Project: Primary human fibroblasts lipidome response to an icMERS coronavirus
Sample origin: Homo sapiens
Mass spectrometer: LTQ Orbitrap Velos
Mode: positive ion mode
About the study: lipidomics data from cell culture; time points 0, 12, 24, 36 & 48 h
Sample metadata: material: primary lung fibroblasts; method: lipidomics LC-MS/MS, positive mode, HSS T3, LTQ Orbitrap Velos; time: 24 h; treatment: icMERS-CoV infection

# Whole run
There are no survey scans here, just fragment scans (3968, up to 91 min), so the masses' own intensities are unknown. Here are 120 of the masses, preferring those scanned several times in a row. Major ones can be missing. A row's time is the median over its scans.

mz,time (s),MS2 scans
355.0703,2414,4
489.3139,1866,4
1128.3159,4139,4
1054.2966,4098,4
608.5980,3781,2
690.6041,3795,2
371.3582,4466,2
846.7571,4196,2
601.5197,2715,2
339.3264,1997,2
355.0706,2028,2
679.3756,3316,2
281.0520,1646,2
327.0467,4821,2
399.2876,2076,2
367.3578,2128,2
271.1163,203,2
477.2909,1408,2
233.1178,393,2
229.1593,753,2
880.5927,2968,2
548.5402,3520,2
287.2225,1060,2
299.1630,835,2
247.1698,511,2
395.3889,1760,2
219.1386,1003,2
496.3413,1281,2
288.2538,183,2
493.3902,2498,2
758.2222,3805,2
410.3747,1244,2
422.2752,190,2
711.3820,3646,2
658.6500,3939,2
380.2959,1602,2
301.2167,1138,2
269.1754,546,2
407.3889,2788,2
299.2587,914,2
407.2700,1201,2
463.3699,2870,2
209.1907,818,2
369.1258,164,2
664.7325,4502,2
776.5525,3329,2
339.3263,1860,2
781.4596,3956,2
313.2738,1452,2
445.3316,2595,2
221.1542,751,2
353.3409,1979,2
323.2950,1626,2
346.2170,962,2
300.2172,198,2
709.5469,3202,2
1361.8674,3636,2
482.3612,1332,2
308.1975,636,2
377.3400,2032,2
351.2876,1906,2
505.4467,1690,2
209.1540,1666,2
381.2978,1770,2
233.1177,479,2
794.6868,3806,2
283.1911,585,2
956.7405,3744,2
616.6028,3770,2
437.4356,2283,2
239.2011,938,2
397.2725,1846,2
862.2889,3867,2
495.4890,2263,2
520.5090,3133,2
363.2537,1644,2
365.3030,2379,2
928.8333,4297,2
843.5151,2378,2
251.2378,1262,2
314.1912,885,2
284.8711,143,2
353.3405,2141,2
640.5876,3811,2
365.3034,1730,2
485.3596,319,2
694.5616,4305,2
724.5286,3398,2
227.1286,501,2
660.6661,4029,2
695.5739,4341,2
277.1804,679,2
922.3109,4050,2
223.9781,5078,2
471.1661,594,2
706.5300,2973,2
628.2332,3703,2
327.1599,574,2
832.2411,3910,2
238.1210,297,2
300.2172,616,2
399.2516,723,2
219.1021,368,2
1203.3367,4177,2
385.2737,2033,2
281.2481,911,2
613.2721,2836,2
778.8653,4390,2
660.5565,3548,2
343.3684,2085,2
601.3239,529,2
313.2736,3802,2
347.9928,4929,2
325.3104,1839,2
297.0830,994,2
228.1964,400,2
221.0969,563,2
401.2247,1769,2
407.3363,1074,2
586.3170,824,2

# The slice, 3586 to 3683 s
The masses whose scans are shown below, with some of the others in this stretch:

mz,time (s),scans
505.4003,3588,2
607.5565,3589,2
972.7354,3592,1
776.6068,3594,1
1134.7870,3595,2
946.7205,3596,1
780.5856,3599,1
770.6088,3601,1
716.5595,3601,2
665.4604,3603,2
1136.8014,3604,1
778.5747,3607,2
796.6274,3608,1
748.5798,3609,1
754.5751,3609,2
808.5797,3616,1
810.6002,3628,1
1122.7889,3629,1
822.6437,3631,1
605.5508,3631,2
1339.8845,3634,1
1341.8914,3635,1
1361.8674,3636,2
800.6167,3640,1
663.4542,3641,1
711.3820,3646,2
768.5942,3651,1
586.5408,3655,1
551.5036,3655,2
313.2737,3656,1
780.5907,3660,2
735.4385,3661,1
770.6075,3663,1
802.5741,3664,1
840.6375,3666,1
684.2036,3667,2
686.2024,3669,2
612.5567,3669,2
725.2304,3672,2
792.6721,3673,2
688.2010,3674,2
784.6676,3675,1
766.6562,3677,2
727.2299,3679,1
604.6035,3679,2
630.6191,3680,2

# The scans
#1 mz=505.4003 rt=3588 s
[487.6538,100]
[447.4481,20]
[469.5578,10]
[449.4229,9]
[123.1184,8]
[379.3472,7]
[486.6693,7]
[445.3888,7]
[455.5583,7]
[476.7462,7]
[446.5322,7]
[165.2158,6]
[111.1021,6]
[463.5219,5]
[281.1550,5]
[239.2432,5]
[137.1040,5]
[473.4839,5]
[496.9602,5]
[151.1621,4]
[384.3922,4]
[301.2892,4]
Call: Best ion formula, uncertain: C30H53N2O4+. A better scan would help confirm this. Some main peaks are unassigned, so the spectrum may be mixed.

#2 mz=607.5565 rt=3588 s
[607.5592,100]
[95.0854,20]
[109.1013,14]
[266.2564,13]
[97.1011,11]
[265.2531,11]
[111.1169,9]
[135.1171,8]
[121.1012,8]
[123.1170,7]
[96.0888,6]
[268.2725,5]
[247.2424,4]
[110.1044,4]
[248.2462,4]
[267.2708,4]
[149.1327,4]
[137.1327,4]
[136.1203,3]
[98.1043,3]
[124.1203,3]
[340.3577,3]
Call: Small ions: 149.1327 C11H17+, 137.1327 C10H17+, 135.1171 C10H15+, 123.1170 C9H15+, 121.1012 C9H13+, 111.1169 C8H15+, 109.1013 C8H13+, 97.1011 C7H13+, 95.0854 C7H11+.

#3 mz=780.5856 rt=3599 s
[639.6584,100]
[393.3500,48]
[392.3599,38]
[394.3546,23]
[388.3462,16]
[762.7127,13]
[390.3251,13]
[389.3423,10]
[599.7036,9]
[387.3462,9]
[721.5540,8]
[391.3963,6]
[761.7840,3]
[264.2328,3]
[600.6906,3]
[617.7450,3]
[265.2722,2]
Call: Best ion formula, uncertain: C45H81NO7P+. What was isolated is the M+2 isotope of that ion.

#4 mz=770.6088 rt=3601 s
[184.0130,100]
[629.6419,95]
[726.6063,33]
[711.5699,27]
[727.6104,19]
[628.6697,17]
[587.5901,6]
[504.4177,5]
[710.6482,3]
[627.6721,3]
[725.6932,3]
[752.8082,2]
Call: Best ion formula, uncertain: C44H85NO7P+. A better scan would help confirm this.

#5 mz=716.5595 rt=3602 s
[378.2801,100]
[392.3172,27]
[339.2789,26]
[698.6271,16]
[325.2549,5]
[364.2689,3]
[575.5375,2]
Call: Best ion formula, uncertain: C40H79NO7P+.
Annotated peaks:
- 392.3172 C24H42NO3+
- 378.2801 C26H36NO+

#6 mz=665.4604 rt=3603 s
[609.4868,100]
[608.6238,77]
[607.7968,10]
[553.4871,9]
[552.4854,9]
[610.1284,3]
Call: Best ion formula, uncertain: C42H64O4P+. What was isolated is the M+2 isotope of that ion.

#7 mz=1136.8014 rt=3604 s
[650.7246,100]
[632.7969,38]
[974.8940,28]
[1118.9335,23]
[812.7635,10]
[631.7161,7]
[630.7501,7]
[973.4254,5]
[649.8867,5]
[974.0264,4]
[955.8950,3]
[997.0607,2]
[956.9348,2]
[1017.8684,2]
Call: Best ion formula, uncertain: C60H114NO18+. A better scan would help confirm this.

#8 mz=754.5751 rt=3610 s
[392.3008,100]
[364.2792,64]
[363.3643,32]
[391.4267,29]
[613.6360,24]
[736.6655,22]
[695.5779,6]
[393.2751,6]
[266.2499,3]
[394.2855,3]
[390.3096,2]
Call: Ion formula C43H81NO7P+; adduct and structure open. A better scan would help confirm this.

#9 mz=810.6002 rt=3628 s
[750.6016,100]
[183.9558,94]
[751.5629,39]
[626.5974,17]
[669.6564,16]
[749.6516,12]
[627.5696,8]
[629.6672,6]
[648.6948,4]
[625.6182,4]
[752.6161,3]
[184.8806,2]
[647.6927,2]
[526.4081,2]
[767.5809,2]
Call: Best ion formula, uncertain: C46H85NO8P+.
Annotated peaks:
- 751.5629 C44H80O7P+ (C2H5NO lost)
- 627.5696 C42H75O3+
- 626.5974 C43H78O2+•

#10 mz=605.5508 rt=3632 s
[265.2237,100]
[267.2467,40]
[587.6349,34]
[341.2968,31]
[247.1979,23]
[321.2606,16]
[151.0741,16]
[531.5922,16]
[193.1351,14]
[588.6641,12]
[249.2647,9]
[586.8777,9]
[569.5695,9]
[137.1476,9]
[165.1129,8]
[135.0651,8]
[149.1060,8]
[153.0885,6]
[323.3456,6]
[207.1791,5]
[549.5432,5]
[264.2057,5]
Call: Ion formula C39H73O4+; adduct and structure open. A better scan would help confirm this. Some main peaks are unassigned, so the spectrum may be mixed.

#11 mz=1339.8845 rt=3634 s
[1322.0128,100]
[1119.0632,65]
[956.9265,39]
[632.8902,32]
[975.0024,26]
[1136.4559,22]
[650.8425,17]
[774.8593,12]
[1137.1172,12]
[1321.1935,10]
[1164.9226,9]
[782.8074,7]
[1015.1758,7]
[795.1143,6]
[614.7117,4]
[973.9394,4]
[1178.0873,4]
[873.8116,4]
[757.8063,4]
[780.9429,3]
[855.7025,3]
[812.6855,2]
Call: Best ion formula, uncertain: C68H127N2O23+. Another ion of the same compound would help confirm this. Some main peaks are unassigned, so the spectrum may be mixed.

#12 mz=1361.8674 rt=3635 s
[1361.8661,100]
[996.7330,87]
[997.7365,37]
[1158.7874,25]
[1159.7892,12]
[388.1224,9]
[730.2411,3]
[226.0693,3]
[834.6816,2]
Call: C68H126N2NaO23+; most likely C68H126N2O23 as [M+Na]+. No structure assigned.
Annotated peaks:
- 1361.8661 precursor
- 1158.7874 C60H113NNaO18+
Structure candidates for C68H126N2O23 [M+Na]+, most likely first:
- 12% Gb4Cer d18:1/24:0, CCCCCCCCCCCCCC=CC(O)C(COC1OC(CO)C(OC2OC(CO)C(OC3OC(CO)C(O)C(OC4OC(CO)C(O)C(O)C4NC(C)=O)C3O)C(O)C2O)C(O)C1O)NC(=O)CCCCCCCCCCCCCCCCCCCCCCC
- 88% something else

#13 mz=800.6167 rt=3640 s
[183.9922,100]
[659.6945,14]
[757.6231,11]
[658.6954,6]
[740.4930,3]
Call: Best ion formula, uncertain: C45H87NO8P+.
Annotated peaks:
- 183.9922 C7H5O4P+•

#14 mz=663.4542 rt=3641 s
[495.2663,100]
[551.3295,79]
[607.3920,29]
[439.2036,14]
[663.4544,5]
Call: Likely Tris(2,4-di-tert-butylphenyl)phosphate, CC(C)(C)c1ccc(OP(=O)(Oc2ccc(C(C)(C)C)cc2C(C)(C)C)Oc2ccc(C(C)(C)C)cc2C(C)(C)C)c(C(C)(C)C)c1 (C42H63O4P, [M+H]+). Class: Organic phosphoric acids and derivatives.
Annotated peaks:
- 663.4544 precursor
- 607.3920 C38H56O4P+ (C4H8 lost)
- 551.3295 C34H48O4P+
- 495.2663 C30H40O4P+
- 439.2036 C26H32O4P+
Structure candidates for C42H63O4P [M+H]+, most likely first:
- 80% Tris(2,4-di-tert-butylphenyl)phosphate, CC(C)(C)c1ccc(OP(=O)(Oc2ccc(C(C)(C)C)cc2C(C)(C)C)Oc2ccc(C(C)(C)C)cc2C(C)(C)C)c(C(C)(C)C)c1
- 4% tris(3,5-ditert-butylphenyl) phosphate, CC(C)(C)c1cc(OP(=O)(Oc2cc(C(C)(C)C)cc(C(C)(C)C)c2)Oc2cc(C(C)(C)C)cc(C(C)(C)C)c2)cc(C(C)(C)C)c1
- 16% something else

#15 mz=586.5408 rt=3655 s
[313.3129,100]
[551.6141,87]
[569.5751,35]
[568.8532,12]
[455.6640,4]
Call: Best ion formula, uncertain: C35H72NO5+. A better scan would help confirm this. Some main peaks are unassigned, so the spectrum may be mixed.

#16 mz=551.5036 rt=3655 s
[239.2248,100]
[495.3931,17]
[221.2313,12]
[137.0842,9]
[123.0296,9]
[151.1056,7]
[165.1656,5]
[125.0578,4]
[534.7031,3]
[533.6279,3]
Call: Ion formula C35H67O4+; adduct and structure open. A better scan would help confirm this. Some main peaks are unassigned, so the spectrum may be mixed.

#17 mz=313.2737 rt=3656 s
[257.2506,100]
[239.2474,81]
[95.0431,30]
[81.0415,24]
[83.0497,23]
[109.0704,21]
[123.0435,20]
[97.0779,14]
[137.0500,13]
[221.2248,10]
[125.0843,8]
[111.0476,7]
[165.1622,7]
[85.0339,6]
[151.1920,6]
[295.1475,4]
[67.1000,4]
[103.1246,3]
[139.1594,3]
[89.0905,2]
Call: Best ion formula, uncertain: C19H37O3+. A better scan would help confirm this. Some main peaks are unassigned, so the spectrum may be mixed.

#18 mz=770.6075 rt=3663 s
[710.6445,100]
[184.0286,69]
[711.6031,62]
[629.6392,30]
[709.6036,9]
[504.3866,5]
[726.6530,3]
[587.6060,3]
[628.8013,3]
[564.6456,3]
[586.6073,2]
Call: Best ion formula, uncertain: C44H85NO7P+. Class: Glycerophospholipids.
Annotated peaks:
- 711.6031 C43H84O5P+ (CHNO2 lost)
- 184.0286 C8H9O3P+•

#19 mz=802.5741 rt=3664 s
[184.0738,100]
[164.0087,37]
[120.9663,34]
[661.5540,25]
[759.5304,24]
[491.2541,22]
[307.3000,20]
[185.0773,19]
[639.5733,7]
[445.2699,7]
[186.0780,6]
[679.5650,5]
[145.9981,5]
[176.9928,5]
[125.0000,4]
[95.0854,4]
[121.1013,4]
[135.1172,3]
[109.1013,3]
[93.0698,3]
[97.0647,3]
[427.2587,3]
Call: Best ion formula, uncertain: C45H82NNaO7P+.
Annotated peaks:
- 759.5304 C43H77NaO7P+ (C2H5N lost)
- 639.5733 C43H75O3+
- 491.2541 C25H41NaO6P+
- 307.3000 C21H39O+
- 176.9928 C3H7NaO5P+
- 164.0087 C2H8NNaO4P+
- 145.9981 C2H6NNaO3P+
- 95.0854 C7H11+

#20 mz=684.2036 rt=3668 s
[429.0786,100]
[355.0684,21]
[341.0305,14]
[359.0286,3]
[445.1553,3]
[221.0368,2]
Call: Reads as siloxane background ion. A better scan would help confirm this.

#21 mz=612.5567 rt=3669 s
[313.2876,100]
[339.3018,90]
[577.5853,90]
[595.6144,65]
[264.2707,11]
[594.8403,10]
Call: Best ion formula, uncertain: C37H74NO5+. Some main peaks are unassigned, so the spectrum may be mixed.

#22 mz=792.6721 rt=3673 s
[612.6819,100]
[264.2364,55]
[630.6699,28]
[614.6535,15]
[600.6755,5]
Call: Ion formula C48H90NO7+; adduct and structure open. A better scan would help confirm this.

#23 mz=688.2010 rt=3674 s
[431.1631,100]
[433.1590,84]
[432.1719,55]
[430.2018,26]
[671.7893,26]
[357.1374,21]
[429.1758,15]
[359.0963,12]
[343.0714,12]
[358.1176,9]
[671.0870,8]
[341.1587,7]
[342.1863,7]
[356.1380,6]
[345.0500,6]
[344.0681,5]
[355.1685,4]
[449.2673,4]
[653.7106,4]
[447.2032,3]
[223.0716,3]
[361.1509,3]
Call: Tentative formulas, best first: C34H35NNaO13+, score 0.14.

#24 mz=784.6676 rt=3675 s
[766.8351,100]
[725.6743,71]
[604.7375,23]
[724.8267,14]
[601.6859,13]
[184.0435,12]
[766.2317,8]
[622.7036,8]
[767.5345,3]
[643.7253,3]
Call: Ion formula C46H90NO8+; adduct and structure open. A better scan would help confirm this. Some main peaks are unassigned, so the spectrum may be mixed.

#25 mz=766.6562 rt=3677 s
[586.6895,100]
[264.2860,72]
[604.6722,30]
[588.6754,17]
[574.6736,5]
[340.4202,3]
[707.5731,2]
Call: Ion formula C46H88NO7+; adduct and structure open. A better scan would help confirm this. Some main peaks are unassigned, so the spectrum may be mixed.

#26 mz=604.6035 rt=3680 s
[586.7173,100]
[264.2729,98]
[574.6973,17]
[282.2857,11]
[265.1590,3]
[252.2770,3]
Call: Best ion formula, uncertain: C40H78NO2+. Some main peaks are unassigned, so the spectrum may be mixed.

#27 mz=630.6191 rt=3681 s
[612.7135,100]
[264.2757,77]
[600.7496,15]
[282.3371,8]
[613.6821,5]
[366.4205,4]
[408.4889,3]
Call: Best ion formula, uncertain: C42H80NO2+. Some main peaks are unassigned, so the spectrum may be mixed.

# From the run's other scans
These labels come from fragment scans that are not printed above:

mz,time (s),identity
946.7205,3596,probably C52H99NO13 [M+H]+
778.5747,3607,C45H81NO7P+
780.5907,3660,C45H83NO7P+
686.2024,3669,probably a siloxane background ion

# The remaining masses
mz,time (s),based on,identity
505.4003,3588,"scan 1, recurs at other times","tentatively C30H53N2O4+ (the spectrum may be mixed) (perhaps background, or a peak's tail)"
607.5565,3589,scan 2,not assigned
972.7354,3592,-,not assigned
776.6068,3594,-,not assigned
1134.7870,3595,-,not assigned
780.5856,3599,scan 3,perhaps an isotope peak of C45H81NO7P+
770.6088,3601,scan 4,tentatively C44H85NO7P+
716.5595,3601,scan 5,tentatively C40H79NO7P+
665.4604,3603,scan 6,perhaps an isotope peak of C42H64O4P+
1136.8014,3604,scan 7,tentatively C60H114NO18+
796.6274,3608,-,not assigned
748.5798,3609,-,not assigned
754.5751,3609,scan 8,probably C43H81NO7P+
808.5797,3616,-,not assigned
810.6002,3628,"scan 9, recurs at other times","tentatively C46H85NO8P+ (perhaps background, or a peak's tail)"
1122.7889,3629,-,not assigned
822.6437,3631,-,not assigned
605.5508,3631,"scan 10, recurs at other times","probably C39H73O4+ (the spectrum may be mixed) (perhaps background, or a peak's tail)"
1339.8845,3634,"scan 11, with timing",probably [M+H]+ of the molecule that gives 1361.8674 (C68H126N2O23)
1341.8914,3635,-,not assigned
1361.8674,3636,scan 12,probably C68H126N2O23 [M+Na]+
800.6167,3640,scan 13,tentatively C45H87NO8P+
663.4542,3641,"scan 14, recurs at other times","likely Tris(2,4-di-tert-butylphenyl)phosphate, C42H63O4P [M+H]+, usually a lab contaminant (perhaps background, or a peak's tail)"
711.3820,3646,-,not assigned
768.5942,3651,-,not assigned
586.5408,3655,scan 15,tentatively C35H72NO5+ (the spectrum may be mixed)
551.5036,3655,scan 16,probably C35H67O4+ (the spectrum may be mixed)
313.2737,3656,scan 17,tentatively C19H37O3+ (the spectrum may be mixed)
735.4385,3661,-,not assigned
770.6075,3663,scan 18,tentatively C44H85NO7P+
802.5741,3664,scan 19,tentatively C45H82NNaO7P+
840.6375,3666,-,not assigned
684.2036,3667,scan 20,probably a siloxane background ion
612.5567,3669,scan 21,tentatively C37H74NO5+ (the spectrum may be mixed)
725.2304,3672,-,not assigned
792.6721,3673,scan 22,probably C48H90NO7+
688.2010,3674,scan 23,not assigned
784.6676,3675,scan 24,probably C46H90NO8+ (the spectrum may be mixed)
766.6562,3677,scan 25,probably C46H88NO7+ (the spectrum may be mixed)
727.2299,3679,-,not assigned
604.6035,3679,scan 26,tentatively C40H78NO2+ (the spectrum may be mixed)
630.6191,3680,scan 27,tentatively C42H80NO2+ (the spectrum may be mixed)

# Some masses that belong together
- At 3636 s, 2 masses probably come from one molecule, C68H126N2O23: 1361.8674 [M+Na]+ and 1339.8845 [M+H]+.